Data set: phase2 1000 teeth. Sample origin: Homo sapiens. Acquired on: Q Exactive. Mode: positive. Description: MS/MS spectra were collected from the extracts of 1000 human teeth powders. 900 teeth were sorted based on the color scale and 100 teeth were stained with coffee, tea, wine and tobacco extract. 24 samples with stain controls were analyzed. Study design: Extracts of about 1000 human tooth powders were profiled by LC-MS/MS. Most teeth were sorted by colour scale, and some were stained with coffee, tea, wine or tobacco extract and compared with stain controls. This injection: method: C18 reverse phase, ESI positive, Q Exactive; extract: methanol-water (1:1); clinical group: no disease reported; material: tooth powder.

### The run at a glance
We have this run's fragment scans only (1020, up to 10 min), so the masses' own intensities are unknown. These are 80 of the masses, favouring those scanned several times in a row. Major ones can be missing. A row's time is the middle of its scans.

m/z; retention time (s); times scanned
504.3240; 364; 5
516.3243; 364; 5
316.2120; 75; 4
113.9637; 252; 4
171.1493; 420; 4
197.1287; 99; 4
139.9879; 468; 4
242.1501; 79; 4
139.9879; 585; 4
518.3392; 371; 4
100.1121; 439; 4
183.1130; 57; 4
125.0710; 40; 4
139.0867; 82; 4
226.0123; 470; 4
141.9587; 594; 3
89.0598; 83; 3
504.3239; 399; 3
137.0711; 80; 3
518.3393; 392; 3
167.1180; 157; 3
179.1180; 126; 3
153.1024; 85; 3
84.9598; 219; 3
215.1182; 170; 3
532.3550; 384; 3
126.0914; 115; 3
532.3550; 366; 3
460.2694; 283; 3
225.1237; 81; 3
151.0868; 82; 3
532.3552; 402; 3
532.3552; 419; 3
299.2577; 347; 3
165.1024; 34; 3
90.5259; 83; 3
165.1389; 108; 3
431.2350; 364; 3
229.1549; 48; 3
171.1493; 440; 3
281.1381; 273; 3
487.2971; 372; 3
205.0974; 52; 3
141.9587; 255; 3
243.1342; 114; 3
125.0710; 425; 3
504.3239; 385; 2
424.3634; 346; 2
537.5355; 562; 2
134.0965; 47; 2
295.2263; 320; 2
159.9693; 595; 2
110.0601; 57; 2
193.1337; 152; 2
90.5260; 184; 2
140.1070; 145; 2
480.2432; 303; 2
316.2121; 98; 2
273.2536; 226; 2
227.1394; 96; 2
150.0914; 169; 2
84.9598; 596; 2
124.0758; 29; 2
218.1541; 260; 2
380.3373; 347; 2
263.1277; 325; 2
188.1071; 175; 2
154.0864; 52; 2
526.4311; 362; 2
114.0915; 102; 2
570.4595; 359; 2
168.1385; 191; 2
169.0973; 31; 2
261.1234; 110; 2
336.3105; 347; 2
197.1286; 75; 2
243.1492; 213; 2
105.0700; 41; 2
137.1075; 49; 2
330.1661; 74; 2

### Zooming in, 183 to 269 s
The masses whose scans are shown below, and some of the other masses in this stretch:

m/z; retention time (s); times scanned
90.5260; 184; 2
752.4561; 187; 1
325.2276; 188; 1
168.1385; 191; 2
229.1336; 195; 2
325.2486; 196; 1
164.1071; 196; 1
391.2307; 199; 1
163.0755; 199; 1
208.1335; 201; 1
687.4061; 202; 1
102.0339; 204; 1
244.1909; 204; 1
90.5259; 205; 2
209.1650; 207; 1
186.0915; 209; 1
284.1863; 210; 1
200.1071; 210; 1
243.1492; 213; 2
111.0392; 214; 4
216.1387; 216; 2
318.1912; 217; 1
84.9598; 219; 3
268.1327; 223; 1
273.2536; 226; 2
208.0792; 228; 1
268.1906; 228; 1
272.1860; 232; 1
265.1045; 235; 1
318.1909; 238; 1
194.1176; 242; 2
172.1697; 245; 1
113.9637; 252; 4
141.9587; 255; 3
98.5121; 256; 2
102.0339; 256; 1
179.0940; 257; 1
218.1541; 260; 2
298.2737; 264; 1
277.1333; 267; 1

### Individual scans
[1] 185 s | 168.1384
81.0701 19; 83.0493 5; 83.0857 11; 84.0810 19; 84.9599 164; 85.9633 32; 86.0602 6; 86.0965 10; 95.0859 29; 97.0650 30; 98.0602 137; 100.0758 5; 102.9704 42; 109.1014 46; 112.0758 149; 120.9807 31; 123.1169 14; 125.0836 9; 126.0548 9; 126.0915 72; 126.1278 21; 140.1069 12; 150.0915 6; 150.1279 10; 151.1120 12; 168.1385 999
Composition C10H18NO+; not identified further. A better scan would help confirm this.
Peaks: 168.1385 precursor; 151.1120 C10H15O+; 150.1279 C10H16N+; 140.1069 C8H14NO+; 126.1278 C8H16N+; 126.0915 C7H12NO+; 123.1169 C9H15+; 112.0758 C6H10NO+; 109.1014 C8H13+; 98.0602 C5H8NO+; 97.0650 C6H9O+; 95.0859 C7H11+; 86.0965 C5H12N+; 84.0810 C5H10N+; 83.0857 C6H11+; 81.0701 C6H9+

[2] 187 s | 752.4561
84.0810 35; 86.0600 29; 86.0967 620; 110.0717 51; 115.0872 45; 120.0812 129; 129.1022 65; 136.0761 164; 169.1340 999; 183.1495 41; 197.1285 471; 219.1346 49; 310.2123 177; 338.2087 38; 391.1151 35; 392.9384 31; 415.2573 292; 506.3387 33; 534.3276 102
By mass alone: 169.1340 C9H17N2O+, 136.0761 C8H10NO+, 120.0812 C8H10N+, 86.0967 C5H12N+. Often a marker: 136.0761 (tyrosine immonium), 86.0967 (leucine or isoleucine immonium); isomers are possible.

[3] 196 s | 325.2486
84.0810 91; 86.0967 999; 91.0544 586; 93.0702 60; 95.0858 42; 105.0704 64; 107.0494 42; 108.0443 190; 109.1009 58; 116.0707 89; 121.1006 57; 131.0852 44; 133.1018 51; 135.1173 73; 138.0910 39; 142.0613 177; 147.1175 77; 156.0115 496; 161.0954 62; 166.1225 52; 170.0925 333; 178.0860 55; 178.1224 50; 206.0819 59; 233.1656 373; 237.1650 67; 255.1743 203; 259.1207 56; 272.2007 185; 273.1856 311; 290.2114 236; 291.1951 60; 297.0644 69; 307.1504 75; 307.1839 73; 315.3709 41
Precursor loses H2O + NH3 to 290.2114. By mass alone: 147.1175 C11H15+, 135.1173 C10H15+, 133.1018 C10H13+, 121.1006 C9H13+, 116.0707 C5H10NO2+, 109.1009 C8H13+, 105.0704 C8H9+, 93.0702 C7H9+, 91.0544 C7H7+, 86.0967 C5H12N+, 84.0810 C5H10N+. Often a marker: 91.0544 (benzyl or tropylium), 86.0967 (leucine or isoleucine immonium); isomers are possible.

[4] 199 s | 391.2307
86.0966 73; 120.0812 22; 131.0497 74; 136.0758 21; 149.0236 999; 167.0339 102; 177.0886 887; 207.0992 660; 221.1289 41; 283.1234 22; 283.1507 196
Likely Hexa(methoxymethyl)melamine, COCN(COC)c1nc(N(COC)COC)nc(N(COC)COC)n1 (C15H30N6O6, [M+H]+).
Peaks: 221.1289 C12H17N2O2+; 207.0992 C8H11N6O+; 177.0886 C7H9N6+; 167.0339 C8H7O4+; 149.0236 C8H5O3+; 131.0497 C9H7O+; 86.0966 C5H12N+
Possible structures for C15H30N6O6 [M+H]+ (probability): Hexa(methoxymethyl)melamine, COCN(COC)c1nc(N(COC)COC)nc(N(COC)COC)n1 (0.78); not listed (0.22)

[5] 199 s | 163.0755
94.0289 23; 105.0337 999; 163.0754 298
Likely formula C10H10O2 ([M+H]+, ion C10H11O2+).
Peaks: 163.0754 precursor; 105.0337 C7H5O+
Possible structures for C10H10O2 [M+H]+ (probability): Allyl benzoate, C=CCOC(=O)c1ccccc1 (0.35); Benzoylacetone, CC(=O)CC(=O)c1ccccc1 (0.14); 1-(7-methoxycyclohepta-1,3,4,6-tetraen-1-yl)ethanone, COC1=CC=C=CC=C1C(C)=O (0.13); not listed (0.38)

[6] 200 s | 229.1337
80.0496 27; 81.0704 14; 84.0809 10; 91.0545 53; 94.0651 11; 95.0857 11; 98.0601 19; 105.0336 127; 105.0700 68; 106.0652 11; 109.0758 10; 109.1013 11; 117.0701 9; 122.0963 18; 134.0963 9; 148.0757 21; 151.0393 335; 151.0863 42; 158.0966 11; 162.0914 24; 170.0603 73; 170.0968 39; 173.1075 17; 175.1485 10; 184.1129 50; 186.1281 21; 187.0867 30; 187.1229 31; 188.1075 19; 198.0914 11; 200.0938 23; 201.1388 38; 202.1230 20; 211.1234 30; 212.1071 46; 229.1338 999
Likely formula C14H16N2O ([M+H]+, ion C14H17N2O+).
Peaks: 229.1338 precursor; 212.1071 C14H14NO+; 211.1234 C14H15N2+; 202.1230 C13H16NO+; 201.1388 C13H17N2+; 188.1075 C12H14NO+; 187.1229 C12H15N2+; 187.0867 C11H11N2O+; 186.1281 C13H16N+; 184.1129 C13H14N+; 173.1075 C11H13N2+; 170.0968 C12H12N+; 170.0603 C11H8NO+; 162.0914 C10H12NO+; 151.0863 C8H11N2O+; 148.0757 C9H10NO+; 122.0963 C8H12N+; 105.0700 C8H9+; 105.0336 C7H5O+; 98.0601 C5H8NO+; 91.0545 C7H7+; 81.0704 C6H9+; 80.0496 C5H6N+

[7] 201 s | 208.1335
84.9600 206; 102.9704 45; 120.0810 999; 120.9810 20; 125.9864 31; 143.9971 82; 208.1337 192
Tentative composition C12H18NO2+.
Peaks: 208.1337 precursor; 120.0810 C8H10N+

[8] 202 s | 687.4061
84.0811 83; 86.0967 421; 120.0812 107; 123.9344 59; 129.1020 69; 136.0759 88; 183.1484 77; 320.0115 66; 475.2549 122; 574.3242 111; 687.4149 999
By mass alone: 136.0759 C8H10NO+, 120.0812 C8H10N+, 86.0967 C5H12N+, 84.0811 C5H10N+. Often a marker: 136.0759 (tyrosine immonium), 120.0812 (phenylalanine immonium), 86.0967 (leucine or isoleucine immonium); isomers are possible.

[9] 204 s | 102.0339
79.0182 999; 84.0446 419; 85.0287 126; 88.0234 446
Not annotated.

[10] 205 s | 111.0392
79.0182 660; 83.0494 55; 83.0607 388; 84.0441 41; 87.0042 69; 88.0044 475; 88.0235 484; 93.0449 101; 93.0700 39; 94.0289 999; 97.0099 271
Unassigned.

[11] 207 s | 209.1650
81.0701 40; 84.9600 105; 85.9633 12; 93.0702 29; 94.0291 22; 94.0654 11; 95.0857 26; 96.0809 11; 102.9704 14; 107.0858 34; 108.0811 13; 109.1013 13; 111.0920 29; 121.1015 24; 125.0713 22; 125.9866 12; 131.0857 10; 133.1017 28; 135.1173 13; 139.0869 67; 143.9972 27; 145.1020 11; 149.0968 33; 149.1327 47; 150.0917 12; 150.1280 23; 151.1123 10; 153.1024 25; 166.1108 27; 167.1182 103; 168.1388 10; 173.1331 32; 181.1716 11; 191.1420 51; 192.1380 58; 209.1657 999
Likely formula C12H20N2O ([M+H]+, ion C12H21N2O+).
Peaks: 209.1657 precursor; 192.1380 C12H18NO+; 168.1388 C10H18NO+; 167.1182 C9H15N2O+; 166.1108 C9H14N2O+•; 153.1024 C8H13N2O+; 151.1123 C10H15O+; 150.1280 C10H16N+; 150.0917 C9H12NO+; 149.1327 C11H17+; 149.0968 C10H13O+; 145.1020 C11H13+; 139.0869 C7H11N2O+; 135.1173 C10H15+; 133.1017 C10H13+; 131.0857 C10H11+; 125.0713 C6H9N2O+; 121.1015 C9H13+; 111.0920 C6H11N2+; 109.1013 C8H13+; 108.0811 C7H10N+; 107.0858 C8H11+; 96.0809 C6H10N+; 95.0857 C7H11+; 94.0654 C6H8N+; 94.0291 C5H4NO+; 93.0702 C7H9+; 81.0701 C6H9+

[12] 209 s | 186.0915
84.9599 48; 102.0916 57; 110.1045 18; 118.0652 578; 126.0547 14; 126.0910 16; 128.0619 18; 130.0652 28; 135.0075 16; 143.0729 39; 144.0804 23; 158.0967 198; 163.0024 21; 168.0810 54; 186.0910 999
Composition C12H12NO+; not identified further.
Peaks: 186.0910 precursor; 168.0810 C12H10N+; 158.0967 C11H12N+; 144.0804 C10H10N+; 130.0652 C9H8N+; 118.0652 C8H8N+
Possible structures for C12H11NO [M+H]+ (probability): N-(2-ethynylphenyl)cyclopropanecarboxamide, C#Cc1ccccc1NC(=O)C1CC1 (0.16); N-(2-ethynylphenyl)but-2-enamide, C#Cc1ccccc1NC(=O)C=CC (0.09); not listed (0.75)

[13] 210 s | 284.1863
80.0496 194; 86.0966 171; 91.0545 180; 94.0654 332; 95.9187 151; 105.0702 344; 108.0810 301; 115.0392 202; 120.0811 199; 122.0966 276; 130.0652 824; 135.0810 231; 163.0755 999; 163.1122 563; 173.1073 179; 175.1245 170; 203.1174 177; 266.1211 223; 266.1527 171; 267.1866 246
Tentative composition C15H26NO4+. A better scan would help confirm this.
Peaks: 266.1527 C15H22O4+•; 163.1122 C11H15O+; 135.0810 C9H11O+; 130.0652 C9H8N+; 122.0966 C8H12N+; 120.0811 C8H10N+; 115.0392 C5H7O3+; 108.0810 C7H10N+; 105.0702 C8H9+; 94.0654 C6H8N+; 91.0545 C7H7+; 86.0966 C5H12N+; 80.0496 C5H6N+

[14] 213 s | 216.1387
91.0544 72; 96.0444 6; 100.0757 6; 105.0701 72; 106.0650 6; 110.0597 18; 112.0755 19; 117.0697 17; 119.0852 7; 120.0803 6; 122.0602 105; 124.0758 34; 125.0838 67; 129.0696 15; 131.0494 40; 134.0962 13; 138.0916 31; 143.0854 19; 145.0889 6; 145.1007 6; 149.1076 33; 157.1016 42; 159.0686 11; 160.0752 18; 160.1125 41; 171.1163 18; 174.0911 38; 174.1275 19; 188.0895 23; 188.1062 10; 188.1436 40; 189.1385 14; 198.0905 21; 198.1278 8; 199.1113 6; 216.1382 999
Likely formula C14H17NO ([M+H]+, ion C14H18NO+).
Peaks: 216.1382 precursor; 199.1113 C14H15O+; 198.1278 C14H16N+; 188.1436 C13H18N+; 174.1275 C12H16N+; 174.0911 C11H12NO+; 171.1163 C13H15+; 160.1125 C11H14N+; 160.0752 C10H10NO+; 159.0686 C10H9NO+•; 157.1016 C12H13+; 145.1007 C11H13+; 143.0854 C11H11+; 138.0916 C8H12NO+; 134.0962 C9H12N+; 131.0494 C9H7O+; 129.0696 C10H9+; 124.0758 C7H10NO+; 122.0602 C7H8NO+; 120.0803 C8H10N+; 119.0852 C9H11+; 117.0697 C9H9+; 112.0755 C6H10NO+; 110.0597 C6H8NO+; 106.0650 C7H8N+; 105.0701 C8H9+; 100.0757 C5H10NO+; 96.0444 C5H6NO+; 91.0544 C7H7+

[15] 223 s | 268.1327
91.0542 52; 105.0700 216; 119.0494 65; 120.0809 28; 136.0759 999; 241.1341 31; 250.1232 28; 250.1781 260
Best formula C17H17NO2 as [M+H]+; not identified further.
Peaks: 136.0759 C8H10NO+; 119.0494 C8H7O+; 105.0700 C8H9+; 91.0542 C7H7+

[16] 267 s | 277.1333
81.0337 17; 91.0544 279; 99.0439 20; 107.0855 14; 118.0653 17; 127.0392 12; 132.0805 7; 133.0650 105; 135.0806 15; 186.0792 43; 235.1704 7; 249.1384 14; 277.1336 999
Tentative composition C18H17N2O+. Another ion of the same compound would help confirm this.
Peaks: 277.1336 precursor; 249.1384 C17H17N2+; 186.0792 C11H10N2O+•; 135.0806 C9H11O+; 133.0650 C9H9O+; 118.0653 C8H8N+; 107.0855 C8H11+; 91.0544 C7H7+; 81.0337 C5H5O+

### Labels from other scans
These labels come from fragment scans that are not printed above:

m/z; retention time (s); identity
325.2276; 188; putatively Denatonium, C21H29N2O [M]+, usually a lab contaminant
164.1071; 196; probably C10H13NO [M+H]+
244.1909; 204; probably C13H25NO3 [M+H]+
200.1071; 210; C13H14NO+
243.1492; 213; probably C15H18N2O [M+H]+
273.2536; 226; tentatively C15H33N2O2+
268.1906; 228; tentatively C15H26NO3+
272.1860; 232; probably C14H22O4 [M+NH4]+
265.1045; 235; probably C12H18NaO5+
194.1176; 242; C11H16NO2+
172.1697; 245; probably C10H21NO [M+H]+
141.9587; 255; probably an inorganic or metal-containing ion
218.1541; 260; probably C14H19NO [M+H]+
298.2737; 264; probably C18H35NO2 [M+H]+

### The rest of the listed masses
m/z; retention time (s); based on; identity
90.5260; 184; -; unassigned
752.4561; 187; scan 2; unassigned
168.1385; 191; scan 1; probably C10H18NO+
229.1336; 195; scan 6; probably C14H16N2O [M+H]+
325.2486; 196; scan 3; unassigned
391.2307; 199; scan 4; likely Hexa(methoxymethyl)melamine, C15H30N6O6 [M+H]+, usually a lab contaminant
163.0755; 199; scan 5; probably C10H10O2 [M+H]+
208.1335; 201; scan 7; tentatively C12H18NO2+
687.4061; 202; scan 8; unassigned
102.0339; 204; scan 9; unassigned
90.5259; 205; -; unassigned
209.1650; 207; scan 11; probably C12H20N2O [M+H]+
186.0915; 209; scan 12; C12H12NO+
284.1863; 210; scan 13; tentatively C15H26NO4+
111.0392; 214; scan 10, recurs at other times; unassigned (perhaps background, or a peak's tail)
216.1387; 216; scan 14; probably C14H17NO [M+H]+
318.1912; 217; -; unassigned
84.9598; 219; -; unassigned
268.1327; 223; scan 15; probably C17H17NO2 [M+H]+
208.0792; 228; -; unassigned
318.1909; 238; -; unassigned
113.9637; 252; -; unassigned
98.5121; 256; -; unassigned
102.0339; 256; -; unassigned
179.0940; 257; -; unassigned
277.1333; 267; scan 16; tentatively C18H17N2O+